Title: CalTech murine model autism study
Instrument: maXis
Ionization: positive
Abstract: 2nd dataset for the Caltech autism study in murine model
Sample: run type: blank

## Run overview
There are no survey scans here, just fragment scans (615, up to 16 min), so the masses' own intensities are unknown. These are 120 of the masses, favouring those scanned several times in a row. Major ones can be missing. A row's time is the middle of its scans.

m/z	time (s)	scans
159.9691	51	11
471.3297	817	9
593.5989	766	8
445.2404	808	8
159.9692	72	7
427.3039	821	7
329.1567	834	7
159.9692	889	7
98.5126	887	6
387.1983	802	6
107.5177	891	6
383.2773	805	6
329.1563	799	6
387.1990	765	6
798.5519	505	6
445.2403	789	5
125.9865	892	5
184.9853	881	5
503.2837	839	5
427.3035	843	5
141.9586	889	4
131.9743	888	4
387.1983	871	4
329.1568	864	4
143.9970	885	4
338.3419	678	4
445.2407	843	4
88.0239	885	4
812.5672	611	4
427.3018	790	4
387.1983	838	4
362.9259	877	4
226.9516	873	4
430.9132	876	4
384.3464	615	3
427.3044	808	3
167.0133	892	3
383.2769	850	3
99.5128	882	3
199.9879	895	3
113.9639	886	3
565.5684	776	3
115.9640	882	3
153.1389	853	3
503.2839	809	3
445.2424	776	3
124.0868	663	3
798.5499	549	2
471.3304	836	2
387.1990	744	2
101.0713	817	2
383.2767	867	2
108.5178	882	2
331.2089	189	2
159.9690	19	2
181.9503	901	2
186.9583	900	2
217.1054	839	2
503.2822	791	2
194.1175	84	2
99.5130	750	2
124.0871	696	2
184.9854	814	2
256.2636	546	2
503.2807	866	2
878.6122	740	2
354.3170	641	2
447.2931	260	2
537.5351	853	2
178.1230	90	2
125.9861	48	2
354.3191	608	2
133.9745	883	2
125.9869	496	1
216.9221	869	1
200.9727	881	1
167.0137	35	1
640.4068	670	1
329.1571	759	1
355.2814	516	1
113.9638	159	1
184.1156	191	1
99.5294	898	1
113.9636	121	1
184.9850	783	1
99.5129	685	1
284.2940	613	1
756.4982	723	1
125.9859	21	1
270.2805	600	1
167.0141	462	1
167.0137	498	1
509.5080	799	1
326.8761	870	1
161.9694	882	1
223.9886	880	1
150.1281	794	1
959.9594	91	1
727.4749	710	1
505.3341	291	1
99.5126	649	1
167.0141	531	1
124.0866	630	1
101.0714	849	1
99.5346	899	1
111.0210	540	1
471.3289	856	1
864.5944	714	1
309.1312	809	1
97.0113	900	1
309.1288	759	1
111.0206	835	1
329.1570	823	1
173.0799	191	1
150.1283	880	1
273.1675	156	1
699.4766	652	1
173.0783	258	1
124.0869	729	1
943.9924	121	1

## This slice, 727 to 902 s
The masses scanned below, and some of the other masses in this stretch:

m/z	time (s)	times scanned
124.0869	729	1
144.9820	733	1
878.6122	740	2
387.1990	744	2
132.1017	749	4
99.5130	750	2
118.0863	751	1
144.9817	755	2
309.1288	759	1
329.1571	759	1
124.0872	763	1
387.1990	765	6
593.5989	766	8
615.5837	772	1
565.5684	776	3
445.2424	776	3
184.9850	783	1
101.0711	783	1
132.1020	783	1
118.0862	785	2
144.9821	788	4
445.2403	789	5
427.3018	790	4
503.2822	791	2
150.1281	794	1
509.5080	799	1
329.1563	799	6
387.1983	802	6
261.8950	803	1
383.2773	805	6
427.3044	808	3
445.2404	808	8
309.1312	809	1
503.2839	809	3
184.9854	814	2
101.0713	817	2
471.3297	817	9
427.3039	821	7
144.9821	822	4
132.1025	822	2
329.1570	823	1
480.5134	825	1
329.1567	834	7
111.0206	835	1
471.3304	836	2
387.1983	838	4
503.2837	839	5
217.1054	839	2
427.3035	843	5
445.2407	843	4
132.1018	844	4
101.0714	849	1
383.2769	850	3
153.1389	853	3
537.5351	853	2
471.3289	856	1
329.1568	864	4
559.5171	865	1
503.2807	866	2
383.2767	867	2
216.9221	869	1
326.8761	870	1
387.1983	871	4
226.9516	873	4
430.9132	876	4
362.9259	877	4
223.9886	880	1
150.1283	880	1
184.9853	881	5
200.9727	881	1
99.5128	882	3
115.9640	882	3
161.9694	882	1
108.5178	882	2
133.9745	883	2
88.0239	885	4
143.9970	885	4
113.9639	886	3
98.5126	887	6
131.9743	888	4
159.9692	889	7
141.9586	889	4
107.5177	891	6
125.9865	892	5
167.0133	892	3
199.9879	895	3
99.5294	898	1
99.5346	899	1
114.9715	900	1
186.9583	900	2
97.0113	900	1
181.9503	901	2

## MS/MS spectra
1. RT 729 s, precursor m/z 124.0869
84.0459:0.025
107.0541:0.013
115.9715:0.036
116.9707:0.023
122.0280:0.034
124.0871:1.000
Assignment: The ion is C6H10N3+. A better scan would help confirm this.

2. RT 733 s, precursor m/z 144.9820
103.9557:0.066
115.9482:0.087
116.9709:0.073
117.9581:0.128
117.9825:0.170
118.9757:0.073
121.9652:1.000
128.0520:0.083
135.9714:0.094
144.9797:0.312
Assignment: Reads as inorganic or metal-containing ion. A better scan would help confirm this. Estimated probability 0.71.

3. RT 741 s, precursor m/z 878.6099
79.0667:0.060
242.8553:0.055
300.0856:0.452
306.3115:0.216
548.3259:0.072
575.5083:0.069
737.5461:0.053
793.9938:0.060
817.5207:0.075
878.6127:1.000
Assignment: Ion formula probably C46H89NO12P+. Estimated probability 0.57.
Assigned peaks:
737.5461 C43H78O7P+
878.6127 precursor

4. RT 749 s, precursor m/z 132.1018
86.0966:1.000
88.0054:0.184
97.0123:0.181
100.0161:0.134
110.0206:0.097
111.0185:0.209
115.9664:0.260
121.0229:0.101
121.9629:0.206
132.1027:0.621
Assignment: The ion is C6H14NO2+. A better scan would help confirm this.

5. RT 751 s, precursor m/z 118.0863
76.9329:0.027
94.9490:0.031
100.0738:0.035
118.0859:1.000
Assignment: Ion formula probably C5H12NO2+. A better scan would help confirm this.

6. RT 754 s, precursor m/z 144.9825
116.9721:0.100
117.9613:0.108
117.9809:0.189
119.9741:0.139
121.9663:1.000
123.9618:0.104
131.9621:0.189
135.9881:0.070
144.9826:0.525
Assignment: Reads as inorganic or metal-containing ion. Estimated probability 0.80.

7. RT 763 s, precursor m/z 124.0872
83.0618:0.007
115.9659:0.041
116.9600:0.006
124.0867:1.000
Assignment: Ion formula probably C6H10N3+. A better scan would help confirm this.

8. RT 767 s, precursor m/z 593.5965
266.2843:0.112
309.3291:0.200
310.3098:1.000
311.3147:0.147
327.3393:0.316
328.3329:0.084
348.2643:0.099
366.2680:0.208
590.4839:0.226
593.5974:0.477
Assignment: C38H77N2O2+; most likely C38H76N2O2 as [M+H]+. No structure assigned. Estimated probability 0.73.
Assigned peaks:
266.2843 C18H36N+
310.3098 C20H40NO+
593.5974 precursor
Ranked candidates for C38H76N2O2 [M+H]+:
CCCCCCCCCCCCCCCCCC(=O)NCCNC(=O)CCCCCCCCCCCCCCCCC (0.45)
CC(C)CCCCCCCCCCCCCCC(=O)NCCNC(=O)CCCCCCCCCCCCCCC(C)C (0.08)
other (0.47)

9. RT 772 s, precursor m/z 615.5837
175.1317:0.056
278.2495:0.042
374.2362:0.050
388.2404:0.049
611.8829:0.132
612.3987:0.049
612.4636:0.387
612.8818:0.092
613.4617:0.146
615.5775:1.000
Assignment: Ion formula probably C38H76N2NaO2+. This ion alone may not settle the call.

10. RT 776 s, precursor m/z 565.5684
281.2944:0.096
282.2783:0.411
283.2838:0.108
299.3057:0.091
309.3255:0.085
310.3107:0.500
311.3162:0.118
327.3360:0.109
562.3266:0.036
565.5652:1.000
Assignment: Tentatively N-[2-(hexadecanoylamino)ethyl]octadecanamide, CCCCCCCCCCCCCCCCCC(=O)NCCNC(=O)CCCCCCCCCCCCCCC or a related isomer (C36H72N2O2, [M+H]+). Estimated probability 0.54.
Assigned peaks:
281.2944 C18H37N2+
282.2783 C18H36NO+
299.3057 C18H39N2O+
309.3255 C20H41N2+
310.3107 C20H40NO+
327.3360 C20H43N2O+
565.5652 precursor

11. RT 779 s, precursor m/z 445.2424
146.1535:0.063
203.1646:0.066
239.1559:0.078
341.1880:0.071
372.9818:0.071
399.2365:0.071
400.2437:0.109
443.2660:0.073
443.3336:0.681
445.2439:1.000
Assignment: Precursor loses CH2O2 to 399.2365.

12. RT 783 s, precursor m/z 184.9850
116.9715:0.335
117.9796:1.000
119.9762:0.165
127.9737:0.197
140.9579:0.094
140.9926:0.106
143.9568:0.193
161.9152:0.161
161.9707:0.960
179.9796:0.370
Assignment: Reads as inorganic or metal-containing ion. Estimated probability 0.80.

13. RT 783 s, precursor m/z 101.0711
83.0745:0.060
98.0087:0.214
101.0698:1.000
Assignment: Ion formula probably C4H9N2O+. A better scan would help confirm this.

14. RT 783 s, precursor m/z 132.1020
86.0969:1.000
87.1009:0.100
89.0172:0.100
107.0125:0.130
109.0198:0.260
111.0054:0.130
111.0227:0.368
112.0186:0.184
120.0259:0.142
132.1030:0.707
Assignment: Tentatively Leucine, CC(C)CC(N)C(=O)O or a related isomer (C6H13NO2, [M+H]+).

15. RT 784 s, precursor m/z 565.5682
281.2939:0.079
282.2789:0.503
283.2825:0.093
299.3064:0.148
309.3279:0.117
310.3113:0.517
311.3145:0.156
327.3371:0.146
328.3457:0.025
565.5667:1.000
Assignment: Tentatively N-[2-(hexadecanoylamino)ethyl]octadecanamide, CCCCCCCCCCCCCCCCCC(=O)NCCNC(=O)CCCCCCCCCCCCCCC or a related isomer (C36H72N2O2, [M+H]+). Estimated probability 0.56. Likely class: Fatty Acyls.
Assigned peaks:
281.2939 C18H37N2+
282.2789 C18H36NO+
299.3064 C18H39N2O+
309.3279 C20H41N2+
310.3113 C20H40NO+
327.3371 C20H43N2O+
565.5667 precursor

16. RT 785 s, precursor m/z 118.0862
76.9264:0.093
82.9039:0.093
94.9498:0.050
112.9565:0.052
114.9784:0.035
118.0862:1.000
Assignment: Ion formula probably C5H12NO2+.

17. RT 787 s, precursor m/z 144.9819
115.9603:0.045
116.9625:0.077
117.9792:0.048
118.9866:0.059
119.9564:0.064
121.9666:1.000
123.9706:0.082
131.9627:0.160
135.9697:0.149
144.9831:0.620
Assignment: Reads as inorganic or metal-containing ion. Estimated probability 0.80.

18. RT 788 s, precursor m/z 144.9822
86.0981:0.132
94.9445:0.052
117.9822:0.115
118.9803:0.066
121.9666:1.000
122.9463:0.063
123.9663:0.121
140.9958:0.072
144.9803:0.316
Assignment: Reads as inorganic or metal-containing ion. Estimated probability 0.80.

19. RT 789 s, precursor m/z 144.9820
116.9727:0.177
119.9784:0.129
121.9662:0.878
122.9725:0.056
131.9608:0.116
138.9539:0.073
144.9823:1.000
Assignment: Reads as inorganic or metal-containing ion. Estimated probability 0.80.

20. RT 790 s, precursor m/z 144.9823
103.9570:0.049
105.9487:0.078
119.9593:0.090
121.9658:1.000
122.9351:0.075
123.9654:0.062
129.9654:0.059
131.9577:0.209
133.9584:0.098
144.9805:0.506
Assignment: Reads as inorganic or metal-containing ion. Estimated probability 0.80.

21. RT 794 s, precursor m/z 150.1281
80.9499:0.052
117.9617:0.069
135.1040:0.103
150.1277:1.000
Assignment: The ion is C10H16N+.

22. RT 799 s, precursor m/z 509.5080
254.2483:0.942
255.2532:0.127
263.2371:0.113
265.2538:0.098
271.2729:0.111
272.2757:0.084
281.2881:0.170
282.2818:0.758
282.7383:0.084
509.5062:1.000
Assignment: Tentatively N-[2-(tetradecanoylamino)ethyl]hexadecanamide, CCCCCCCCCCCCCCCC(=O)NCCNC(=O)CCCCCCCCCCCCC or a related isomer (C32H64N2O2, [M+H]+). A better scan would help confirm this. Estimated probability 0.57.
Assigned peaks:
254.2483 C16H32NO+
263.2371 C18H31O+
265.2538 C18H33O+
271.2729 C16H35N2O+
509.5062 precursor

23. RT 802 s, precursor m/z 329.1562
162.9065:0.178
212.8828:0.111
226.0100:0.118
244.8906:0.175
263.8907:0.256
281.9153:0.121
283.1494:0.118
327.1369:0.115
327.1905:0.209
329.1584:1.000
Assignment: Precursor loses CH2O2 to 283.1494.

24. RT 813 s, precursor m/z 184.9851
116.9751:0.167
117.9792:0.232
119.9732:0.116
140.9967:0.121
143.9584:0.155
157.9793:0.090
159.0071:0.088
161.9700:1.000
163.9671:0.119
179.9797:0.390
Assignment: Reads as inorganic or metal-containing ion. Estimated probability 0.80.

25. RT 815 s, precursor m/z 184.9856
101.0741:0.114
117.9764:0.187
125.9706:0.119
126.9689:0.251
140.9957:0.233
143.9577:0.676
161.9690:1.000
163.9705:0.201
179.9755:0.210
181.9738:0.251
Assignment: Reads as inorganic or metal-containing ion. A better scan would help confirm this. Estimated probability 0.78.

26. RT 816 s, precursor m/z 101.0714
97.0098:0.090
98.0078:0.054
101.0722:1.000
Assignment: Ion formula probably C4H9N2O+.

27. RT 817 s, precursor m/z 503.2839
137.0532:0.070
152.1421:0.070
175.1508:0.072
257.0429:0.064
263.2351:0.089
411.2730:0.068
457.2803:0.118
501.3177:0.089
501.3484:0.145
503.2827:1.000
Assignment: Precursor loses CH2O2 to 457.2803.

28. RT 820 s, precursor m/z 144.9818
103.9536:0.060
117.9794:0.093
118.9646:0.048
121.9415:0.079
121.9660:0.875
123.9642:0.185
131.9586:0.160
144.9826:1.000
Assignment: Reads as inorganic or metal-containing ion. Estimated probability 0.80.

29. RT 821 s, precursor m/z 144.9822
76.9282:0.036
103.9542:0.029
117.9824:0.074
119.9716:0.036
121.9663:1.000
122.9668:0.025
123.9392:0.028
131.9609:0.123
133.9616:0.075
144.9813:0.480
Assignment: Reads as inorganic or metal-containing ion. Estimated probability 0.80.

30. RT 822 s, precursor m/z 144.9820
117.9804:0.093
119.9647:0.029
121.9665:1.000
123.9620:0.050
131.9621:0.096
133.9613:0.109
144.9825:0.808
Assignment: Reads as inorganic or metal-containing ion. Estimated probability 0.80.

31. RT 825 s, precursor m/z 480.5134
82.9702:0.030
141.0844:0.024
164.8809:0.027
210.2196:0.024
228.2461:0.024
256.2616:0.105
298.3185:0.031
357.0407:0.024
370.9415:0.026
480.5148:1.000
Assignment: Ion formula probably C32H66NO+.

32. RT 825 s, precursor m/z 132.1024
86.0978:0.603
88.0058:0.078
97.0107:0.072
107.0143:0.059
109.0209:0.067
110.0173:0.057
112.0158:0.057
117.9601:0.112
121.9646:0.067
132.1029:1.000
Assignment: The ion is C6H14NO2+. A better scan would help confirm this.

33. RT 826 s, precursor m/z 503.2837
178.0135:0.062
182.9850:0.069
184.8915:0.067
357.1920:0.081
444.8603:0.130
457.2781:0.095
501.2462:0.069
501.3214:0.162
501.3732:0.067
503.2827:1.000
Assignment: Precursor loses CH2O2 to 457.2781.

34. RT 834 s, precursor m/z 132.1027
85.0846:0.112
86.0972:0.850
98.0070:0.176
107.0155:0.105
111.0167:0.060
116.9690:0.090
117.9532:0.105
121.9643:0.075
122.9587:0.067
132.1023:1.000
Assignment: Ion formula probably C6H14NO2+. Estimated probability 0.66.
Assigned peaks:
86.0972 C5H12N+ (loss of CH2O2)
132.1023 precursor

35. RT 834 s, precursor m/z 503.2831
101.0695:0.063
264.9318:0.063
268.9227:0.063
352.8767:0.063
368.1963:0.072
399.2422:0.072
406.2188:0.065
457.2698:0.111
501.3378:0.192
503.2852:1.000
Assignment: Not annotated.

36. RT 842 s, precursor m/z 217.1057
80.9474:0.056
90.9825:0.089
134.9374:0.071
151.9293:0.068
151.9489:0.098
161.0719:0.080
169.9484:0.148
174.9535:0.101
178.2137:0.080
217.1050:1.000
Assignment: Reads as inorganic or metal-containing ion. A better scan would help confirm this. Estimated probability 0.78.

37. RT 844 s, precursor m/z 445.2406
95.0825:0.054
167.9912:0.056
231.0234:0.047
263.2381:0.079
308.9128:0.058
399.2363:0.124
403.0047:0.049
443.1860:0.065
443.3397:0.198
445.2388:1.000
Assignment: Precursor loses CH2O2 to 399.2363.

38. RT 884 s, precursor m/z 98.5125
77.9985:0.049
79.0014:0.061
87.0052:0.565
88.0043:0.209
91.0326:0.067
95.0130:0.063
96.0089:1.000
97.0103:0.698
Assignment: Unassigned.

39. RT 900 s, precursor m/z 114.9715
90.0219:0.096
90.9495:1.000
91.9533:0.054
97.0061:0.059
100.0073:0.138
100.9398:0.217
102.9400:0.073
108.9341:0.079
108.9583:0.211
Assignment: Reads as inorganic or metal-containing ion. Estimated probability 0.80.

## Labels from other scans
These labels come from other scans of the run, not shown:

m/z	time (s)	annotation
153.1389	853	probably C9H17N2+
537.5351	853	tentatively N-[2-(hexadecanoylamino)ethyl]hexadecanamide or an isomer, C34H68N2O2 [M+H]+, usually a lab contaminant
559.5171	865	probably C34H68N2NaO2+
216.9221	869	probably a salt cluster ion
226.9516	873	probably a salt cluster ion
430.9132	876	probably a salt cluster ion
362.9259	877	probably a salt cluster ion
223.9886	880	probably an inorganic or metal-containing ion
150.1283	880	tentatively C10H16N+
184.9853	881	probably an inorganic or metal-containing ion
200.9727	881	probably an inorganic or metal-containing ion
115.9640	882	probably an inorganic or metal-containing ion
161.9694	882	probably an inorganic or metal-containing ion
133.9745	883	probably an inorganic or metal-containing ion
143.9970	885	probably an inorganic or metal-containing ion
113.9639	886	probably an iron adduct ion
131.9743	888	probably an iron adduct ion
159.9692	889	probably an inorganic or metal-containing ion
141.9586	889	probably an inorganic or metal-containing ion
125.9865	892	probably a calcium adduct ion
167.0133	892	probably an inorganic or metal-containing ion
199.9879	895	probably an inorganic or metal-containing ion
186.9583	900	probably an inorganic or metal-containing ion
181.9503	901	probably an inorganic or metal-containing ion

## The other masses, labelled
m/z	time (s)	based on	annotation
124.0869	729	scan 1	probably C6H10N3+
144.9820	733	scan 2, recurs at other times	probably an inorganic or metal-containing ion (perhaps background, or a peak's tail)
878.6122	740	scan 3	tentatively C46H89NO12P+
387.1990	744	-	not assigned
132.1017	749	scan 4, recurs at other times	probably C6H14NO2+ (perhaps background, or a peak's tail)
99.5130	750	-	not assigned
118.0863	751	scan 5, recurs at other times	tentatively C5H12NO2+ (perhaps background, or a peak's tail)
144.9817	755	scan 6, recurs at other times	probably an inorganic or metal-containing ion (perhaps background, or a peak's tail)
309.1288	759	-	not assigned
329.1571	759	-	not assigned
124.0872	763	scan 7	tentatively C6H10N3+
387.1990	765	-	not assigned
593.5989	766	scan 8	probably C38H76N2O2 [M+H]+
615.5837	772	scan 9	tentatively C38H76N2NaO2+
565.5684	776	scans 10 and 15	tentatively N-[2-(hexadecanoylamino)ethyl]octadecanamide or an isomer, C36H72N2O2 [M+H]+, usually a lab contaminant
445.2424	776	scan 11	not assigned
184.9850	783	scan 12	probably an inorganic or metal-containing ion
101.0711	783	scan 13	tentatively C4H9N2O+
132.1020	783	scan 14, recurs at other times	tentatively Leucine or an isomer, C6H13NO2 [M+H]+ (perhaps background, or a peak's tail)
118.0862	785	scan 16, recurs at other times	tentatively C5H12NO2+ (perhaps background, or a peak's tail)
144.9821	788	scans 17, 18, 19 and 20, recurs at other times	probably an inorganic or metal-containing ion (perhaps background, or a peak's tail)
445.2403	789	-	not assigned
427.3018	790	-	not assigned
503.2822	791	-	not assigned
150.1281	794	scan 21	probably C10H16N+
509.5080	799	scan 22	tentatively N-[2-(tetradecanoylamino)ethyl]hexadecanamide or an isomer, C32H64N2O2 [M+H]+, usually a lab contaminant
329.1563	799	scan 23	not assigned
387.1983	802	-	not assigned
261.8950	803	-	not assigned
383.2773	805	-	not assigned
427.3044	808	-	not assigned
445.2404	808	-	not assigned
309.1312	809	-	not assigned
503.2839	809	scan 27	not assigned
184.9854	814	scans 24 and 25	probably an inorganic or metal-containing ion
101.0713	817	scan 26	tentatively C4H9N2O+
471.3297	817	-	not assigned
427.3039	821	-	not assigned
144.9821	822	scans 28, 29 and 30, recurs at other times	probably an inorganic or metal-containing ion (perhaps background, or a peak's tail)
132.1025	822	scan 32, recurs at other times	probably C6H14NO2+ (perhaps background, or a peak's tail)
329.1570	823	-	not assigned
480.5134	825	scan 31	tentatively C32H66NO+
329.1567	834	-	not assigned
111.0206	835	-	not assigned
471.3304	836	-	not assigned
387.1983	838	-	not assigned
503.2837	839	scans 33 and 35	not assigned
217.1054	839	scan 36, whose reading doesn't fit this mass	not assigned
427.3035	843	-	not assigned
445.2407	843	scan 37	not assigned
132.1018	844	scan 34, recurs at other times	tentatively C6H14NO2+ (perhaps background, or a peak's tail)
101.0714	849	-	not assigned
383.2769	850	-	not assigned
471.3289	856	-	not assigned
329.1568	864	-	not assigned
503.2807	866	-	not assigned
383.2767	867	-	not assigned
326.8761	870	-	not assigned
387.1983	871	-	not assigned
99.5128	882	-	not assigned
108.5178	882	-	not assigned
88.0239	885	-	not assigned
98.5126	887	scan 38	not assigned
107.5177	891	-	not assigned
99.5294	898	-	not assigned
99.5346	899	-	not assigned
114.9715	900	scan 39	probably an inorganic or metal-containing ion
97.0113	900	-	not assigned